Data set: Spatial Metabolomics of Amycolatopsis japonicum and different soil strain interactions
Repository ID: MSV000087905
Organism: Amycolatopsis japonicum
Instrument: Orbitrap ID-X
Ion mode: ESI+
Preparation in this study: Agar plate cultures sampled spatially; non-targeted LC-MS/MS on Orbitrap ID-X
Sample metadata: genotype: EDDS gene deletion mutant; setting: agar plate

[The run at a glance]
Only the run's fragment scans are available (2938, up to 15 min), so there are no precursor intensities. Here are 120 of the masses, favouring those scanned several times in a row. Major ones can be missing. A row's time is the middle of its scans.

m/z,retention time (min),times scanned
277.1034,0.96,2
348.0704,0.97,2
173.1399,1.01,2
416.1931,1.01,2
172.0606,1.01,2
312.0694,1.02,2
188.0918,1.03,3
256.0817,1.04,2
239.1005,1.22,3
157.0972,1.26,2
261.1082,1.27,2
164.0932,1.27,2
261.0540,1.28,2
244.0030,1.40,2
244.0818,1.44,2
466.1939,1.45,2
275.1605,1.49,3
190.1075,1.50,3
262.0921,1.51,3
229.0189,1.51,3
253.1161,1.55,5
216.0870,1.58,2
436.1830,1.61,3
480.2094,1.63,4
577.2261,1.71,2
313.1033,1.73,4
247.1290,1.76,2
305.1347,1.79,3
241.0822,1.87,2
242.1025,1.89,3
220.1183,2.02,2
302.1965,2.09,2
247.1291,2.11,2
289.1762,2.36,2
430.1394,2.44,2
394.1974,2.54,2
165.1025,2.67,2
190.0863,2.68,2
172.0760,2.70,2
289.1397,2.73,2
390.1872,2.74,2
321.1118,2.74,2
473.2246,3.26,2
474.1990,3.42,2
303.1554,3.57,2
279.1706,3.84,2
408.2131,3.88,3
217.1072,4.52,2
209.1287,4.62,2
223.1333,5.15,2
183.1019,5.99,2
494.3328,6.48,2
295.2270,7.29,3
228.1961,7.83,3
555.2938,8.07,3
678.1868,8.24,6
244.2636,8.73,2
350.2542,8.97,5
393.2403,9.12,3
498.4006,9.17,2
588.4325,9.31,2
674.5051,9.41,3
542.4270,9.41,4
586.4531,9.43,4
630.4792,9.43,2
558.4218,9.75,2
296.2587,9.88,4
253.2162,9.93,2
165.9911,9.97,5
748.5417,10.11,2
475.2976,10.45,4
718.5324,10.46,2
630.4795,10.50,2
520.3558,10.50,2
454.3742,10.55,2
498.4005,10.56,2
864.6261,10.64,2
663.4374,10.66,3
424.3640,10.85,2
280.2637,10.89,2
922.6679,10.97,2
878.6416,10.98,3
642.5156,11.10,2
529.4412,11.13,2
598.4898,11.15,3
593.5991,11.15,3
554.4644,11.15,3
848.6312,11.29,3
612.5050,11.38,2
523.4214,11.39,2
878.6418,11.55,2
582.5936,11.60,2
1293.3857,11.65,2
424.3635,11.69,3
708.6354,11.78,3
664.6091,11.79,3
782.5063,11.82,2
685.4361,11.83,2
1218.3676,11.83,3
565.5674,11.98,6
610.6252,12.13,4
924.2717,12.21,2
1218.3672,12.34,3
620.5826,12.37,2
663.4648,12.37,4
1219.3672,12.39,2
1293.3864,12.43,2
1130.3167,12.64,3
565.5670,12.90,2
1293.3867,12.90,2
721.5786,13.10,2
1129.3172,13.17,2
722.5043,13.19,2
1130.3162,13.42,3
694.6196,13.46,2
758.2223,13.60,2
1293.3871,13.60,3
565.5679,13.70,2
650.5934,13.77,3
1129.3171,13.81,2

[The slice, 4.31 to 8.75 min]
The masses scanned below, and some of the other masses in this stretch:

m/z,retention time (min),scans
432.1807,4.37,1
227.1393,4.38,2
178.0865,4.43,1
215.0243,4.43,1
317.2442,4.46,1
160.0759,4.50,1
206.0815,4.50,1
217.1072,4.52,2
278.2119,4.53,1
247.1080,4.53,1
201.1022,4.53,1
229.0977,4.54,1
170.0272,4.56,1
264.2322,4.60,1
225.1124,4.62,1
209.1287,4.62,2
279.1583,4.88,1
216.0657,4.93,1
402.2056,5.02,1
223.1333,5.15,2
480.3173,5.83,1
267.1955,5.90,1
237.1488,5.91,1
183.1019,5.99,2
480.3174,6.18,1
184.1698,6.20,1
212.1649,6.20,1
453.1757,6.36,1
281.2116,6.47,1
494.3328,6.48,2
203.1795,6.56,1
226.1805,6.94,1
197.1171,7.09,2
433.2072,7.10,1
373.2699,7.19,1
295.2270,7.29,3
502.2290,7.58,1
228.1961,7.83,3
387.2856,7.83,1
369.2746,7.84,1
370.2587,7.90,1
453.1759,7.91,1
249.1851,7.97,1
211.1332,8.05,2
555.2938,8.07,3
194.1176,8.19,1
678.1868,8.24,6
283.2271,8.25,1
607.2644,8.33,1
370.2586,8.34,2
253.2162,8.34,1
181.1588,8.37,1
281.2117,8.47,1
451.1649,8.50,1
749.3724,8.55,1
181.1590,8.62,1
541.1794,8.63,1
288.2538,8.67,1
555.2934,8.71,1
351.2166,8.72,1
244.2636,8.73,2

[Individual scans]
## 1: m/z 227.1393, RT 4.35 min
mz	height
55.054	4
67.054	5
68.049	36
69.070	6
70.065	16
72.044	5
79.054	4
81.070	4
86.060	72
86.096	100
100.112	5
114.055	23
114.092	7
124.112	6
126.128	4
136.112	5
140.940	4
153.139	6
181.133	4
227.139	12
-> C11H18N2O3, [M+H]+: cyclo(L-Leu-L-4-Hyp) or an isomer (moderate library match). CC(C)CC1NC(=O)C2CC(O)CN2C1=O. Compound class: Carboxylic acids and derivatives.
Annotated peaks: 227.139 C11H19N2O3+ (precursor); 181.133 C10H17N2O+ loss of CH2O2; 153.139 C9H17N2+ loss of C2H2O3; 136.112 C9H14N+ loss of C2H5NO3; 124.112 C8H14N+; 114.092 C6H12NO+; 114.055 C5H8NO2+; 86.096 C5H12N+; 86.060 C4H8NO+; 81.070 C6H9+; 72.044 C3H6NO+; 70.065 C4H8N+; 69.070 C5H9+; 68.049 C4H6N+; 67.054 C5H7+

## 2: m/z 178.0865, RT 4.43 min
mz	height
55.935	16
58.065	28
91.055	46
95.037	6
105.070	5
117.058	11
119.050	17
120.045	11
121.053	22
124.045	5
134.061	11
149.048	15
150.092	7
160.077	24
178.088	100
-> Mass differences fit H2O to 160.077, CO to 150.092. Low-mass fragments fit 105.070 C8H9+, 91.055 C7H7+, 58.065 C3H8N+. Commonly read as 91.055 (benzyl or tropylium), though other structures fit.

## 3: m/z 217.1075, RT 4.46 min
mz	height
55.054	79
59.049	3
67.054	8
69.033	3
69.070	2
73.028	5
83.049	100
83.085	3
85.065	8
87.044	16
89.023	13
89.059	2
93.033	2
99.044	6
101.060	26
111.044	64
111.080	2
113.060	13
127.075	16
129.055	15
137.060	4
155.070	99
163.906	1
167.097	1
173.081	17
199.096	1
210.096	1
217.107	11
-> The ion is C10H17O5+.
Annotated peaks: 217.107 C10H17O5+ (precursor); 173.081 C8H13O4+ loss of C2H4O; 155.070 C8H11O3+ loss of C2H6O2; 129.055 C6H9O3+ loss of C4H8O2; 127.075 C7H11O2+ loss of C3H6O3; 113.060 C6H9O2+; 111.044 C6H7O2+; 101.060 C5H9O2+; 99.044 C5H7O2+; 89.023 C3H5O3+; 87.044 C4H7O2+; 85.065 C5H9O+; 83.049 C5H7O+; 73.028 C3H5O2+; 67.054 C5H7+; 55.054 C4H7+

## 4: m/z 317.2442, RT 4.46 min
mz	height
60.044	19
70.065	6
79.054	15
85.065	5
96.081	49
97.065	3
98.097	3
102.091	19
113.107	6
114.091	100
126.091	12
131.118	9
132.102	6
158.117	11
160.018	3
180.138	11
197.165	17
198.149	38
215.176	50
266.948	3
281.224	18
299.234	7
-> Ion C16H33N2O4+, likely [M+H]+ of C16H32N2O4; structure open.
Annotated peaks: 299.234 C16H31N2O3+ loss of H2O; 215.176 C11H23N2O2+; 198.149 C11H20NO2+; 197.165 C11H21N2O+; 158.117 C8H16NO2+; 132.102 C6H14NO2+; 131.118 C6H15N2O+; 126.091 C7H12NO+; 114.091 C6H12NO+; 113.107 C6H13N2+; 102.091 C5H12NO+; 96.081 C6H10N+; 85.065 C5H9O+; 79.054 C6H7+; 70.065 C4H8N+; 60.044 C2H6NO+

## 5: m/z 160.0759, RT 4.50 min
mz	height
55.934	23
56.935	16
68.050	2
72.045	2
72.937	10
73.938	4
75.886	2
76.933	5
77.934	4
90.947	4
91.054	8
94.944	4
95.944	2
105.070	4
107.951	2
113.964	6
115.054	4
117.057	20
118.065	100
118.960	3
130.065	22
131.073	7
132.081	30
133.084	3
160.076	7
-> The ion is C10H10NO+. Class: Indoles and derivatives. Possibly formed in the source.
Annotated peaks: 160.076 C10H10NO+ (precursor); 132.081 C9H10N+ loss of CO; 130.065 C9H8N+ loss of CH2O; 118.065 C8H8N+ loss of C2H2O; 117.057 C8H7N+•; 91.054 C7H7+ loss of C3H3NO

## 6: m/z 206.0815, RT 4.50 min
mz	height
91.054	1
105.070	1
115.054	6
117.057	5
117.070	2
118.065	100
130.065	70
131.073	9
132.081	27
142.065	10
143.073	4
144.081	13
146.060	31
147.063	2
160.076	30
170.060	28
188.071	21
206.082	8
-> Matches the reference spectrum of Indolelactic acid. Formula C11H11NO3, ion [M+H]+, structure O=C(O)C(O)Cc1c[nH]c2ccccc12. A positional isomer or stereoisomer could give the same spectrum. (Indoles and derivatives).
Annotated peaks: 206.082 C11H12NO3+ (precursor); 188.071 C11H10NO2+ loss of H2O; 170.060 C11H8NO+ loss of 2 H2O; 160.076 C10H10NO+ loss of CH2O2; 146.060 C9H8NO+ loss of C2H4O2; 144.081 C10H10N+ loss of CH2O3; 142.065 C10H8N+ loss of CH2O2 + H2O; 132.081 C9H10N+ loss of C2H2O3; 130.065 C9H8N+ indolylmethyl (quinolinium); 118.065 C8H8N+ loss of C3H4O3; 115.054 C9H7+ loss of C2H5NO3; 105.070 C8H9+

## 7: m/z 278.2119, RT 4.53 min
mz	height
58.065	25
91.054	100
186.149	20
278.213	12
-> Ion C17H28NO2+, likely [M]+ of C17H28NO2; structure open. Class: Benzene and substituted derivatives.
Annotated peaks: 278.213 C17H28NO2+ (precursor); 186.149 C10H20NO2+ loss of C7H8; 91.054 C7H7+; 58.065 C3H8N+
Possible structures for C17H28NO2 [M]+ (probability): 0.24 C[N+](C)(CCCCCCCC(=O)O)Cc1ccccc1 (in silico); 0.76 not listed

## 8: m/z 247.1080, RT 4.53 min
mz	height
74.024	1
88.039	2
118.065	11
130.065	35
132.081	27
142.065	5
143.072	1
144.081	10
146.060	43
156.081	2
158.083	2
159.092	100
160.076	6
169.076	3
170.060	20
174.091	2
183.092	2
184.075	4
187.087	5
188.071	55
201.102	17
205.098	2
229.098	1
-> Putatively N-Acetyltryptophan (C13H14N2O3, [M+H]+): N(=C(C)O)C(Cc1c[nH]c2ccccc12)C(=O)O Isomers are not excluded. (Organic acids and derivatives > Carboxylic acids and derivatives).
Annotated peaks: 201.102 C12H13N2O+ loss of CH2O2; 188.071 C11H10NO2+ loss of C2H5NO; 187.087 C11H11N2O+ loss of C2H4O2; 184.075 C12H10NO+ loss of CH5NO2; 183.092 C12H11N2+ loss of CH2O2 + H2O; 170.060 C11H8NO+ loss of C2H7NO2; 169.076 C11H9N2+ loss of C2H6O3; 160.076 C10H10NO+ loss of C3H5NO2; 159.092 C10H11N2+ tryptophan immonium; 156.081 C11H10N+ loss of C2H5NO3; 146.060 C9H8NO+; 144.081 C10H10N+; 142.065 C10H8N+; 132.081 C9H10N+; 130.065 C9H8N+ indolylmethyl (quinolinium); 118.065 C8H8N+; 88.039 C3H6NO2+

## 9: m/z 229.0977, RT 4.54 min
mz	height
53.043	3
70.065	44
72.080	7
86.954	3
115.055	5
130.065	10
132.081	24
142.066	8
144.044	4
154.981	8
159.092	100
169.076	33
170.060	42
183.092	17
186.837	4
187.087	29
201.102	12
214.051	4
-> Comes out with scan 8, and the two masses fit one molecule, C13H14N2O3, as [M+H]+ there and [M+H-H2O]+ here. So this ion is probably C13H13N2O2+.
Annotated peaks: 201.102 C12H13N2O+ loss of CO; 187.087 C11H11N2O+ loss of C2H2O; 183.092 C12H11N2+ loss of CH2O2; 170.060 C11H8NO+ loss of C2H5NO; 169.076 C11H9N2+ loss of C2H4O2; 159.092 C10H11N2+ loss of C3H2O2; 142.066 C10H8N+ loss of C3H5NO2; 132.081 C9H10N+ loss of C4H3NO2; 130.065 C9H8N+ loss of C4H5NO2; 115.055 C9H7+; 70.065 C4H8N+

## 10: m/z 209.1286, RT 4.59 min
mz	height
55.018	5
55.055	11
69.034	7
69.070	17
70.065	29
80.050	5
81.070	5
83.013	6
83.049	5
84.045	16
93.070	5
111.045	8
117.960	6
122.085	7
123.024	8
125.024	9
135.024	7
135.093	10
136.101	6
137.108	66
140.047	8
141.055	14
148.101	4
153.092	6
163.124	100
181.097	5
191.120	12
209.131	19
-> The ion is C11H17N2O2+. This scan alone may not settle the call.

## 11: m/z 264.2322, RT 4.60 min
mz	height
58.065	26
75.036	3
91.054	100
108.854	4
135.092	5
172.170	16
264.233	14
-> Ion C17H30NO+, likely [M]+ of C17H30NO; structure open. Class: Benzene and substituted derivatives.
Annotated peaks: 264.233 C17H30NO+ (precursor); 172.170 C10H22NO+ loss of C7H8; 91.054 C7H7+; 58.065 C3H8N+
Possible structures for C17H30NO [M]+ (probability): 0.23 C[N+](C)(CCCCCCCCO)Cc1ccccc1 (in silico); 0.77 not listed

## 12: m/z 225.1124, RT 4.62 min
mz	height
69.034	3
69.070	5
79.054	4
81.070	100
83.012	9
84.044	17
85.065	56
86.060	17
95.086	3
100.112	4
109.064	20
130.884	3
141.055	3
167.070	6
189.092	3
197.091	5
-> Ion C12H17O4+, likely [M+H]+ of C12H16O4; structure open.
Annotated peaks: 167.070 C9H11O3+ loss of C3H6O; 109.064 C7H9O+; 85.065 C5H9O+; 83.012 C4H3O2+; 81.070 C6H9+; 69.070 C5H9+

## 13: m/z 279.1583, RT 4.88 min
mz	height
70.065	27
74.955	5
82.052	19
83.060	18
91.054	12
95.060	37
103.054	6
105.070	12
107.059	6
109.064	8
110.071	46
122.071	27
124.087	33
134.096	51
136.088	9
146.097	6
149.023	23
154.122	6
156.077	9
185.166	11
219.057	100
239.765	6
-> Low-mass fragments fit 134.096 C9H12N+, 124.087 C6H10N3+, 122.071 C6H8N3+, 110.071 C5H8N3+, 105.070 C8H9+, 103.054 C8H7+, 95.060 C5H7N2+, 91.054 C7H7+, 83.060 C4H7N2+, 70.065 C4H8N+. Commonly read as 110.071 (histidine immonium), 70.065 (proline immonium), though other structures fit.

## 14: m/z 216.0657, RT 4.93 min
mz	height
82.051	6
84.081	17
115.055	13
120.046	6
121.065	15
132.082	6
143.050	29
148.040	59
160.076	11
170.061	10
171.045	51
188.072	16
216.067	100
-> Low-mass fragments fit 121.065 C8H9O+, 115.055 C9H7+.

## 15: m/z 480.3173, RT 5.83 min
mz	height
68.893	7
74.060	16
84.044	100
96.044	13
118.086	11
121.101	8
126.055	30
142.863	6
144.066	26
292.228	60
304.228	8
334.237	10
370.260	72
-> Low-mass fragments fit 144.066 C6H10NO3+, 126.055 C6H8NO2+, 121.101 C9H13+, 118.086 C5H12NO2+, 96.044 C5H6NO+, 84.044 C4H6NO+, 74.060 C3H8NO+. Commonly read as 84.044 (glutamate or glutamine fragment), though other structures fit.

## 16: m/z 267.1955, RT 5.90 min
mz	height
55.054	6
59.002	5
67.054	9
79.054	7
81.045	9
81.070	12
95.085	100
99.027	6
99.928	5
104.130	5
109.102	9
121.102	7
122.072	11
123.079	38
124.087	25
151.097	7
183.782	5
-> Ion formula probably C16H27O3+. This spectrum alone may not be enough to confirm it.
Annotated peaks: 122.072 C8H10O+•; 121.102 C9H13+; 109.102 C8H13+; 95.085 C7H11+; 81.070 C6H9+; 79.054 C6H7+; 67.054 C5H7+; 55.054 C4H7+

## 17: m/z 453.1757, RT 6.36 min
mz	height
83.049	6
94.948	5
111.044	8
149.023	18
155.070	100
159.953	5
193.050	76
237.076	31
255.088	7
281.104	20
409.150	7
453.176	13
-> [M+H]+ of C22H28O10; a weak lead is O=C1CCCCC(=O)OCCOCCOC(=O)c2cccc(c2)C(=O)OCCOCCO1 or something close to it. Class: Carboxylic acids and derivatives.
Annotated peaks: 453.176 C22H29O10+ (precursor); 409.150 C20H25O9+ loss of C2H4O; 237.076 C12H13O5+; 193.050 C10H9O4+; 155.070 C8H11O3+; 149.023 C8H5O3+; 111.044 C6H7O2+; 83.049 C5H7O+

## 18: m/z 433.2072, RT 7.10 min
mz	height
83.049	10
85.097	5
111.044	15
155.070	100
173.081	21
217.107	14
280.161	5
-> [M+H]+ of C20H32O10; best candidate, uncertain: 1,4,7,14,17,20-hexaoxacyclohexacosane-8,13,21,26-tetrone, O=C1CCCCC(=O)OCCOCCOC(=O)CCCCC(=O)OCCOCCO1. Class: Carboxylic acids and derivatives.
Annotated peaks: 217.107 C10H17O5+; 173.081 C8H13O4+; 155.070 C8H11O3+; 111.044 C6H7O2+; 83.049 C5H7O+
Possible structures for C20H32O10 [M+H]+ (probability): 0.64 1,4,7,14,17,20-hexaoxacyclohexacosane-8,13,21,26-tetrone, O=C1CCCCC(=O)OCCOCCOC(=O)CCCCC(=O)OCCOCCO1; 0.36 not listed

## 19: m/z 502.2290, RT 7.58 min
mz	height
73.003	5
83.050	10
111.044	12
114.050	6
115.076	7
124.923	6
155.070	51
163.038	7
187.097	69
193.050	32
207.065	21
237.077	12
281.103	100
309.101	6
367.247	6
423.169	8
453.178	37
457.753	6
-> Ion C23H36NO11+, likely [M+NH4]+ of C23H32O11; structure open. Class: Carboxylic acids and derivatives.
Annotated peaks: 367.247 C21H35O5+; 237.077 C12H13O5+; 207.065 C11H11O4+; 193.050 C10H9O4+; 187.097 C9H15O4+; 155.070 C8H11O3+; 115.076 C6H11O2+; 111.044 C6H7O2+; 83.050 C5H7O+

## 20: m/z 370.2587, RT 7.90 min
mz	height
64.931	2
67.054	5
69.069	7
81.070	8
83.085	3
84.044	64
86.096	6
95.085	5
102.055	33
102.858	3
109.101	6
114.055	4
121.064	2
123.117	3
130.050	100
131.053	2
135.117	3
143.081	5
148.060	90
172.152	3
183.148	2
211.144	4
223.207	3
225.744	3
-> Ion C20H36NO5+, likely [M+H]+ of C20H35NO5; structure open. Class: Carboxylic acids and derivatives.
Annotated peaks: 148.060 C5H10NO4+; 130.050 C5H8NO3+; 114.055 C5H8NO2+; 109.101 C8H13+; 102.055 C4H8NO2+; 95.085 C7H11+; 86.096 C5H12N+; 84.044 C4H6NO+; 81.070 C6H9+; 69.069 C5H9+; 67.054 C5H7+

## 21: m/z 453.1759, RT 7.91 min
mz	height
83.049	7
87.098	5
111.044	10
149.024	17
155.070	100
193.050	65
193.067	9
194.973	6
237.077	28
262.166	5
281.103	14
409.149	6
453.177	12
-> [M+H]+ of C22H28O10; a weak lead is O=C1CCCCC(=O)OCCOCCOC(=O)c2cccc(c2)C(=O)OCCOCCO1 or something close to it. Class: Carboxylic acids and derivatives.
Annotated peaks: 453.177 C22H29O10+ (precursor); 409.149 C20H25O9+ loss of C2H4O; 193.050 C10H9O4+; 155.070 C8H11O3+; 149.024 C8H5O3+; 111.044 C6H7O2+; 83.049 C5H7O+

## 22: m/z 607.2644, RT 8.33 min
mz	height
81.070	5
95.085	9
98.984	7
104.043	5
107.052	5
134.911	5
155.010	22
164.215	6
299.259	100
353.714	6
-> Ion C24H49O13P2+, likely [M+H]+ of C24H48O13P2; structure open. Class: Glycerophospholipids.
Annotated peaks: 299.259 C18H35O3+; 155.010 C3H8O5P+; 98.984 H4O4P+; 95.085 C7H11+; 81.070 C6H9+
Possible structures for C24H48O13P2 [M+H]+ (probability): 0.13 CCC(=O)OCC(COP(=O)(O)OCC(O)COP(=O)(O)O)OC(=O)CCCCCCCCCCCC(C)C; 0.13 CCCCCCCCCCCCCCC(=O)OCC(COP(=O)(O)OCC(O)COP(=O)(O)O)OC(=O)CC; 0.08 CCC(=O)OC(COC(=O)CCCCCCCCCCCC(C)C)COP(=O)(O)OCC(O)COP(=O)(O)O; 0.08 CCCCCCCCCCCCCCC(=O)OC(COC(=O)CC)COP(=O)(O)OCC(O)COP(=O)(O)O; 0.58 not listed

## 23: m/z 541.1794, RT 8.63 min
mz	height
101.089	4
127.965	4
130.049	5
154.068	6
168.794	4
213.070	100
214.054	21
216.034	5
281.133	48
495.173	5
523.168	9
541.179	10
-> Formula candidates: C31H29N2O5S+, score 0.68; C23H33N4O7S2+, score 0.09. The first would be C31H28N2O5S as [M+H]+. Under C31H29N2O5S+: assigned product ions: 523.168 C31H27N2O4S+, 495.173 C30H27N2O3S+, 214.054 C9H12NO3S+, 154.068 C8H12NS+, 130.049 C5H8NO3+.

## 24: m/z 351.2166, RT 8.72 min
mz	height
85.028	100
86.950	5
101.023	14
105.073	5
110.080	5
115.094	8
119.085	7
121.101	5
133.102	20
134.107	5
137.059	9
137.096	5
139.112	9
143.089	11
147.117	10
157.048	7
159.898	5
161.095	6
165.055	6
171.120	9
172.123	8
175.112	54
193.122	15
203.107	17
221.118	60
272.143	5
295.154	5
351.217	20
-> Ion formula probably C20H31O5+.
Annotated peaks: 351.217 C20H31O5+ (precursor); 295.154 C16H23O5+ loss of C4H8; 221.118 C13H17O3+; 203.107 C13H15O2+; 193.122 C12H17O2+; 175.112 C12H15O+; 161.095 C11H13O+; 147.117 C11H15+; 139.112 C9H15O+; 137.096 C9H13O+; 137.059 C8H9O2+; 121.101 C9H13+; 119.085 C9H11+; 101.023 C4H5O3+; 85.028 C4H5O2+

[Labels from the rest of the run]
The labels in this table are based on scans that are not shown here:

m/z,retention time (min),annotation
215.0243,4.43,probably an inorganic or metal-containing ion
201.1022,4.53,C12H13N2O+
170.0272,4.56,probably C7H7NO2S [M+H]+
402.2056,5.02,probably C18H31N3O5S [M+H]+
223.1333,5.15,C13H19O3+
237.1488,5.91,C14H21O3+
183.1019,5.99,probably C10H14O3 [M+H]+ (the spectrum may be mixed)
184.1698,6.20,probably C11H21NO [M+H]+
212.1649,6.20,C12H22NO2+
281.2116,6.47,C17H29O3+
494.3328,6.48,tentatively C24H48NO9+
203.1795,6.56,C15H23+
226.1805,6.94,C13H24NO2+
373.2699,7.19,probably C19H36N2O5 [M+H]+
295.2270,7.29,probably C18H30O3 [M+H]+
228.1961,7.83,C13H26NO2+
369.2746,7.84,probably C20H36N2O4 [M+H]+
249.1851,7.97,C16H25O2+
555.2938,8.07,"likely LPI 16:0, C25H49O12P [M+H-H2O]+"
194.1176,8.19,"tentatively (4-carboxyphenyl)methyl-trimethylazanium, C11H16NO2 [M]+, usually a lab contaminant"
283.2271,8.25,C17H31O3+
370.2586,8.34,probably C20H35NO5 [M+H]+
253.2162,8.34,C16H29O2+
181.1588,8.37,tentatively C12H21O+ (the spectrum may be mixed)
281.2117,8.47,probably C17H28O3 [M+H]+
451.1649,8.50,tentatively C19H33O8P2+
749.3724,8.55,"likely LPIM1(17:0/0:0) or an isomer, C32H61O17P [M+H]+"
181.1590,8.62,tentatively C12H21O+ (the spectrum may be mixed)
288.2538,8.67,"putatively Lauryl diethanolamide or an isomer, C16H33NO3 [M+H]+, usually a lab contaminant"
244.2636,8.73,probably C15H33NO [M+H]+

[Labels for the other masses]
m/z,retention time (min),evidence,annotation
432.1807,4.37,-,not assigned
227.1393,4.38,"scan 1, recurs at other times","tentatively cyclo(L-Leu-L-4-Hyp) or an isomer, C11H18N2O3 [M+H]+ (perhaps background, or a peak's tail)"
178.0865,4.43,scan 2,not assigned
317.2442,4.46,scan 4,probably C16H32N2O4 [M+H]+
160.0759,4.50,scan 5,C10H10NO+
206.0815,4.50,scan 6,"putatively Indolelactic acid, C11H11NO3 [M+H]+"
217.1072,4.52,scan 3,C10H17O5+
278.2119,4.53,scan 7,probably C17H28NO2 [M]+
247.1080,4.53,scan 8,"putatively N-Acetyltryptophan, C13H14N2O3 [M+H]+"
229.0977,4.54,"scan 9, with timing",probably [M+H-H2O]+ of the molecule that gives 247.1080 (putatively N-Acetyltryptophan)
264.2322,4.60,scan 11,probably C17H30NO [M]+
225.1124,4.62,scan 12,probably C12H16O4 [M+H]+
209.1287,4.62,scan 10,probably C11H17N2O2+
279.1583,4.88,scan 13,not assigned
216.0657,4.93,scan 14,not assigned
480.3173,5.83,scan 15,not assigned
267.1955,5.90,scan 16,tentatively C16H27O3+
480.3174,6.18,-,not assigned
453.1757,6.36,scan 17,"tentatively O=C1CCCCC(=O)OCCOCCOC(=O)c2cccc(c2)C(=O)OCCOCCO1 or an isomer, C22H28O10 [M+H]+, usually a lab contaminant"
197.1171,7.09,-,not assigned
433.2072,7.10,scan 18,"tentatively 1,4,7,14,17,20-hexaoxacyclohexacosane-8,13,21,26-tetrone, C20H32O10 [M+H]+, usually a lab contaminant"
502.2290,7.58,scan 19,probably C23H32O11 [M+NH4]+
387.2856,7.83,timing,probably [M+NH4]+ of the molecule that gives 370.2587 (C20H35NO5)
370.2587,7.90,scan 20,probably C20H35NO5 [M+H]+
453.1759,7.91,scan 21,"tentatively O=C1CCCCC(=O)OCCOCCOC(=O)c2cccc(c2)C(=O)OCCOCCO1 or an isomer, C22H28O10 [M+H]+, usually a lab contaminant"
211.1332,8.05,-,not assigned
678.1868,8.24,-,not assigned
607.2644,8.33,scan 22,probably C24H48O13P2 [M+H]+
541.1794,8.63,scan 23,not assigned
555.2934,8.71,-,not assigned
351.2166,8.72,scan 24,tentatively C20H31O5+

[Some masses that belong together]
- At 4.53 min, 2 masses probably come from one molecule, putatively N-Acetyltryptophan (C13H14N2O3): 247.1080 [M+H]+ and 229.0977 [M+H-H2O]+.
- At 7.90 min, 2 masses probably come from one molecule, C20H35NO5: 370.2587 [M+H]+ and 387.2856 [M+NH4]+.